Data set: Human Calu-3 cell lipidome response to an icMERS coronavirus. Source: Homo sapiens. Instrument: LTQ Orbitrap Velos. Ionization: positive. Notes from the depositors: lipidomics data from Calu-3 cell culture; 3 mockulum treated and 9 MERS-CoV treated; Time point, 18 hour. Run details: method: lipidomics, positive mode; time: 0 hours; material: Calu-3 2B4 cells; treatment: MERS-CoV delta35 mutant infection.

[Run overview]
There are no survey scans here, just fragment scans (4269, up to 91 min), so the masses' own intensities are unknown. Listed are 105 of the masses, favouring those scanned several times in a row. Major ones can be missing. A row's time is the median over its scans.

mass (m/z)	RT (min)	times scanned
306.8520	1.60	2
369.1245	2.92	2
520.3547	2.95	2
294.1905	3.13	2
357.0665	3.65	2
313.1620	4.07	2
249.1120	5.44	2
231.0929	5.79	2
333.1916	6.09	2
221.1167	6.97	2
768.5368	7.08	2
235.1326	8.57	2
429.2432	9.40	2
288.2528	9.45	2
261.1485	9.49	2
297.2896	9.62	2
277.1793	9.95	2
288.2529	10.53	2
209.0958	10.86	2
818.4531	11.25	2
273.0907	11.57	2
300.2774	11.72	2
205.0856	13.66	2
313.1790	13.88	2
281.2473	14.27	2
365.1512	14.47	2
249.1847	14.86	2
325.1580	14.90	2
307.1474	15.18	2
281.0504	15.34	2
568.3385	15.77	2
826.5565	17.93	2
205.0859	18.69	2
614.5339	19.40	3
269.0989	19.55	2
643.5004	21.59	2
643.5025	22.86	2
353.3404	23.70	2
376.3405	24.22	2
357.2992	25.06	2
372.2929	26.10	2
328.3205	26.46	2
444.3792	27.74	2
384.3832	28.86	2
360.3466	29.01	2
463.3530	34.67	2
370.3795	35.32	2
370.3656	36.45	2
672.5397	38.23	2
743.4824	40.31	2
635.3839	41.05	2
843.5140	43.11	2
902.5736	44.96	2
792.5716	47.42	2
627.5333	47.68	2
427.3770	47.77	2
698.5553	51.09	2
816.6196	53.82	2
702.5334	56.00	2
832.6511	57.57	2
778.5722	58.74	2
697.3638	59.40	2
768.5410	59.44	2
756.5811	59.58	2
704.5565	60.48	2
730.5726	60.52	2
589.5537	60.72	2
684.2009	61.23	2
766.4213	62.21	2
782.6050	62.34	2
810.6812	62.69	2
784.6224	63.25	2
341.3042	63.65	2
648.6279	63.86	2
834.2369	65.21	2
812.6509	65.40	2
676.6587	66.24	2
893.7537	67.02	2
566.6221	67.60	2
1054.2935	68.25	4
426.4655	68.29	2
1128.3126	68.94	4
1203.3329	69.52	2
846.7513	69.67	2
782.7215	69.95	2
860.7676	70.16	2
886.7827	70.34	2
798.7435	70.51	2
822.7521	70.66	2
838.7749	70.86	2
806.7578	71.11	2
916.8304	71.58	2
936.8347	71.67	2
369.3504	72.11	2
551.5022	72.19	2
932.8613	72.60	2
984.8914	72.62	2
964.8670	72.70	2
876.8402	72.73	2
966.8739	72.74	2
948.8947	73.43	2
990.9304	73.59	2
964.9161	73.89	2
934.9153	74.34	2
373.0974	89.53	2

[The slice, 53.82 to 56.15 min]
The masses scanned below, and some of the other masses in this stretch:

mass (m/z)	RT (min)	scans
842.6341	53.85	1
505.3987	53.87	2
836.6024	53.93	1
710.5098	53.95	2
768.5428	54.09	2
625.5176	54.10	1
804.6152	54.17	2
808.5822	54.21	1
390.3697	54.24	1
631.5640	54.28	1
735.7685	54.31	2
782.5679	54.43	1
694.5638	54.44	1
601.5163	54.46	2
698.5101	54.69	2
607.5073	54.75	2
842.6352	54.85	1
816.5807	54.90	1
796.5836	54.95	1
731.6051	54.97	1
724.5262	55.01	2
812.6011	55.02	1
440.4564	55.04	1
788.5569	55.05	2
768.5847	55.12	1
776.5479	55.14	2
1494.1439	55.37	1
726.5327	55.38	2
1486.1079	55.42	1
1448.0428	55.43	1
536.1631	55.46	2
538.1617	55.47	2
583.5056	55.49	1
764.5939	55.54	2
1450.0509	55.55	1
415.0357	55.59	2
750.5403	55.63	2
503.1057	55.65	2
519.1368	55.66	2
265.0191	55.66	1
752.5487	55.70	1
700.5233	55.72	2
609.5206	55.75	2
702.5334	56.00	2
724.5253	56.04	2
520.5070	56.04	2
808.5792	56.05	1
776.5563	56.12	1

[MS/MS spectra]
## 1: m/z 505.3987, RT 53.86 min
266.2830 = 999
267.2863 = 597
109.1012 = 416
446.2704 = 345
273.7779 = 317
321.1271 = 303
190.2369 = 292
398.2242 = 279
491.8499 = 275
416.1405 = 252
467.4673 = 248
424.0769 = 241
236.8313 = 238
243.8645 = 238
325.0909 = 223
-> Tentative composition C30H53N2O4+.

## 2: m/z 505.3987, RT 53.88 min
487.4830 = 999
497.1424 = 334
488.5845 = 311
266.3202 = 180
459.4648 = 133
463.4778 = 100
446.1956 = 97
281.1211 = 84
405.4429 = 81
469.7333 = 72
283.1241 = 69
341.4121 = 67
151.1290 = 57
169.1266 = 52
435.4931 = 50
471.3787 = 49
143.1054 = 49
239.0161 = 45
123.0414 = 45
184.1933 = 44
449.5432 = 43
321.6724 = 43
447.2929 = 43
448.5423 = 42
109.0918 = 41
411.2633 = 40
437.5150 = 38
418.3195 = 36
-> Tentative composition C30H53N2O4+. This scan alone may not settle the call.

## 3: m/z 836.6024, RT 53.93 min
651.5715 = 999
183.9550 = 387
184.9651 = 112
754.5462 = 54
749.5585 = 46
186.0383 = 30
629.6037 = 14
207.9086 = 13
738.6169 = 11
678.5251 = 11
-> Tentative composition C48H85NO8P+. The selected precursor is its M+2 isotope peak. Estimated probability 0.52.

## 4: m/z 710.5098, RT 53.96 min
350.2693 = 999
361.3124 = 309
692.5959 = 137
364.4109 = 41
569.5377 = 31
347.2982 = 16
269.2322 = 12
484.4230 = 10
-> The ion is C40H73NO7P+. Estimated probability 0.98. Class: Glycerophospholipids. This scan alone may not settle the call.

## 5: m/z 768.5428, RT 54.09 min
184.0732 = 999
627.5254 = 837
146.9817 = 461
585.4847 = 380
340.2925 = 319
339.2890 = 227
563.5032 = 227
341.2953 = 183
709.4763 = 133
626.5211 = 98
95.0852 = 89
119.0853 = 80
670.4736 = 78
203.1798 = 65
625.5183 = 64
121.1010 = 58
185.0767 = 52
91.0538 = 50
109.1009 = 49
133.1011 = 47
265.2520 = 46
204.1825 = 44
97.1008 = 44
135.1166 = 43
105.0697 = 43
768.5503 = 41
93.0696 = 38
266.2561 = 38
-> Mass differences fit C2H8NO4P to 627.5254. By mass alone: 121.1010 C9H13+, 119.0853 C9H11+, 95.0852 C7H11+.

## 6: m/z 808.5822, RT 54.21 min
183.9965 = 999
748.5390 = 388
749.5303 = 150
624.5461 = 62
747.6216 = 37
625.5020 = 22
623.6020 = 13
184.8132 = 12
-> Tentative composition C46H83NO8P+. This scan alone may not settle the call.

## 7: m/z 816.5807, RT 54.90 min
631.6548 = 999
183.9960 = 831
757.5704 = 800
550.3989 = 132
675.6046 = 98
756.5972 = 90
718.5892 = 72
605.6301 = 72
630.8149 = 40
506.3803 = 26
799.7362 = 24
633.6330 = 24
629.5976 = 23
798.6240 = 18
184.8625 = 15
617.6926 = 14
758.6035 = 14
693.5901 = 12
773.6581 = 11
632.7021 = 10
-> Tentative composition C46H82NNaO7P+. The selected precursor is its M+2 isotope peak.

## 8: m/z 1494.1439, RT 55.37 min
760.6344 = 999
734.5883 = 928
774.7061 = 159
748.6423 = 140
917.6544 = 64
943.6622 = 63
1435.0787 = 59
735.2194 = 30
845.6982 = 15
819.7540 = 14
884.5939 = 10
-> Tentative composition C80H164N2NaO16P2+. Another ion of the same compound would help confirm this. Much of the strong signal is not assigned to this ion.

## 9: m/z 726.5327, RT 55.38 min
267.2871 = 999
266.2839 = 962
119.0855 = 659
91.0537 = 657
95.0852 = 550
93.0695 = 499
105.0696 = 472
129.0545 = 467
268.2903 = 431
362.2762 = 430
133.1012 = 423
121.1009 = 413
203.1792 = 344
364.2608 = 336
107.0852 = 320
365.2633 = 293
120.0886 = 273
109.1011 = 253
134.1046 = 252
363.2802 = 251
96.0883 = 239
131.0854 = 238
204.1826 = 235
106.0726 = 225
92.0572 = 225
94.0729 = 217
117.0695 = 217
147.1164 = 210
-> Tentative composition C41H75NO7P+. The selected precursor is its M+2 isotope peak. Estimated probability 0.68.

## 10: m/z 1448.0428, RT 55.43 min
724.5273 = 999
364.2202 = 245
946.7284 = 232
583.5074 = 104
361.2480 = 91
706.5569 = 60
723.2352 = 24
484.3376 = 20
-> Tentative composition C82H149N2O14P2+. Another ion of the same compound would help confirm this. Much of the strong signal is not assigned to this ion.

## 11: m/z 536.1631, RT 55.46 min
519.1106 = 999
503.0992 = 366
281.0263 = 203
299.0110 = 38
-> Likely siloxane background ion. This scan alone may not settle the call. Estimated probability 0.93.

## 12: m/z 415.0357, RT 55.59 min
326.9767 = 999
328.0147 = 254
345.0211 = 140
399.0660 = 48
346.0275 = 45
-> Likely inorganic or metal-containing ion. This scan alone may not settle the call. Estimated probability 0.78.

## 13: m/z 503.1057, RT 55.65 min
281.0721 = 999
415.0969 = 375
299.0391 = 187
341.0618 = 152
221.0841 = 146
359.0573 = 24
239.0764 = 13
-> Likely siloxane background ion. This scan alone may not settle the call. Estimated probability 0.93.

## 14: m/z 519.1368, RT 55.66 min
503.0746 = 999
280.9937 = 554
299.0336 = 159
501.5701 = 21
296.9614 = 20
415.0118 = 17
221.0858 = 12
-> Likely siloxane background ion. This scan alone may not settle the call. Estimated probability 0.93.

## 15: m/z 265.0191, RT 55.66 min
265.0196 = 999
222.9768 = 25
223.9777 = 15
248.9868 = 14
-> Likely inorganic or metal-containing ion. Estimated probability 0.80.

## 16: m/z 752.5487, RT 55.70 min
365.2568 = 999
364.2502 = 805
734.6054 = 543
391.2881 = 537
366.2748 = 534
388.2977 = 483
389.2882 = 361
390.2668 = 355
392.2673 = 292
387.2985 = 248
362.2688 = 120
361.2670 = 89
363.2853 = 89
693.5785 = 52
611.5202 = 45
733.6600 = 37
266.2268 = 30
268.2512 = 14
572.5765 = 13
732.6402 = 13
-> Tentative composition C43H77NO7P+. Estimated probability 0.87. Class: Glycerophospholipids. The selected precursor is its M+2 isotope peak.

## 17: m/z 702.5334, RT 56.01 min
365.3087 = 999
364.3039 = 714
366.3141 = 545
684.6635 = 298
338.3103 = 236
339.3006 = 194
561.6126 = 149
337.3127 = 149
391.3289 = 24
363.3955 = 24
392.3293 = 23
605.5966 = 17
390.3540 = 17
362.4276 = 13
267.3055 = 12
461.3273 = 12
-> Ranked ion formulas (unconfirmed): C39H78NO5P2+, score 0.13.

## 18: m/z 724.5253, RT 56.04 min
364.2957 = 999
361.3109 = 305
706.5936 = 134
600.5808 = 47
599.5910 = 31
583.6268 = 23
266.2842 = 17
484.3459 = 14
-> Tentative composition C41H75NO7P+. This scan alone may not settle the call. Estimated probability 0.74.

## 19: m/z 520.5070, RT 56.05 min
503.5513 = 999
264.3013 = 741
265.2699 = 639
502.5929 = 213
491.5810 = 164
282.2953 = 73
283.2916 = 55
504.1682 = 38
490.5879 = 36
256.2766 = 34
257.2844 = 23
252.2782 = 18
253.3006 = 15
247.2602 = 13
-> The ion is C34H66NO2+. This scan alone may not settle the call. Much of the strong signal is not assigned to this ion.

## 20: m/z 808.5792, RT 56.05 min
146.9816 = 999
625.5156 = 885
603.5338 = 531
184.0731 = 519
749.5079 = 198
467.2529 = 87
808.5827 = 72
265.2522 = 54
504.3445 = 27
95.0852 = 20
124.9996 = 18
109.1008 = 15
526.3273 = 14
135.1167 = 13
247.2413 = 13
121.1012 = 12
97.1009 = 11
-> Mass differences fit C3H9N to 749.5079. A weak lead: PC 36:2, C44H84NO8P, [M+Na]+. This scan alone may not settle the call. Estimated probability 0.60.

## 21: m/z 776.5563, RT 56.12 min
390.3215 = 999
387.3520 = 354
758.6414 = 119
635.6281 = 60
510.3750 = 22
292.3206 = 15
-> Tentative composition C45H79NO7P+. This scan alone may not settle the call.

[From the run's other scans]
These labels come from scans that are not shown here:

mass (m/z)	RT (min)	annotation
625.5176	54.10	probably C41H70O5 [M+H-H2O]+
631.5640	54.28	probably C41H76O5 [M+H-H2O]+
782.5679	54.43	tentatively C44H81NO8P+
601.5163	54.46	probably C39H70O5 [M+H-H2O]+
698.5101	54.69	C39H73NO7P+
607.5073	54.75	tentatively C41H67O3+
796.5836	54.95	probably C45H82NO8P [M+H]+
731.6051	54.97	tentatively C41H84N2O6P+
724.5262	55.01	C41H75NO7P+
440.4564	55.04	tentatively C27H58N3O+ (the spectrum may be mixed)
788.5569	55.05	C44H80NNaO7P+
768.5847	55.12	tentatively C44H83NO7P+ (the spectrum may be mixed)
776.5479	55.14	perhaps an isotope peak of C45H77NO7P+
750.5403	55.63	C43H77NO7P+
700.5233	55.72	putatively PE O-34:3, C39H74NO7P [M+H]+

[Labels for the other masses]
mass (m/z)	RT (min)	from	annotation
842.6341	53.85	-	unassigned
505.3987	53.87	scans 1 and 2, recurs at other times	tentatively C30H53N2O4+ (perhaps background, or a peak's tail)
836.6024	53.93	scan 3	perhaps an isotope peak of C48H85NO8P+
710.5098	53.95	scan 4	probably C40H73NO7P+
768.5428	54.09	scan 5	unassigned
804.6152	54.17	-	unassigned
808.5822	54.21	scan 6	tentatively C46H83NO8P+
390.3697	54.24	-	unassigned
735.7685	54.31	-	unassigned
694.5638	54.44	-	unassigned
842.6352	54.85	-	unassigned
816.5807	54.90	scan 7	perhaps an isotope peak of C46H82NNaO7P+
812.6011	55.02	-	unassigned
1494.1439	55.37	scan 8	tentatively C80H164N2NaO16P2+ (the spectrum may be mixed)
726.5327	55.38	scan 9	perhaps an isotope peak of C41H75NO7P+
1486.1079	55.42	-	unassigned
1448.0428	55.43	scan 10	tentatively C82H149N2O14P2+ (the spectrum may be mixed)
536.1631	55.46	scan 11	probably a siloxane background ion
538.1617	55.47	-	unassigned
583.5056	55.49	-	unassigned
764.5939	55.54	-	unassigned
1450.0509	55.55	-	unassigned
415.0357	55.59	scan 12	probably an inorganic or metal-containing ion
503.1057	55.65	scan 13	probably a siloxane background ion
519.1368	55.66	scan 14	probably a siloxane background ion
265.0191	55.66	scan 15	probably an inorganic or metal-containing ion
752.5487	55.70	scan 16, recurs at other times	perhaps an isotope peak of C43H77NO7P+ (perhaps background, or a peak's tail)
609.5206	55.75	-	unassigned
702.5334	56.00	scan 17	unassigned
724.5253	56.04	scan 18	tentatively C41H75NO7P+
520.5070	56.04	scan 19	probably C34H66NO2+ (the spectrum may be mixed)
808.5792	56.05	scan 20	tentatively PC 36:2, C44H84NO8P [M+Na]+
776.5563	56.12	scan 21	tentatively C45H79NO7P+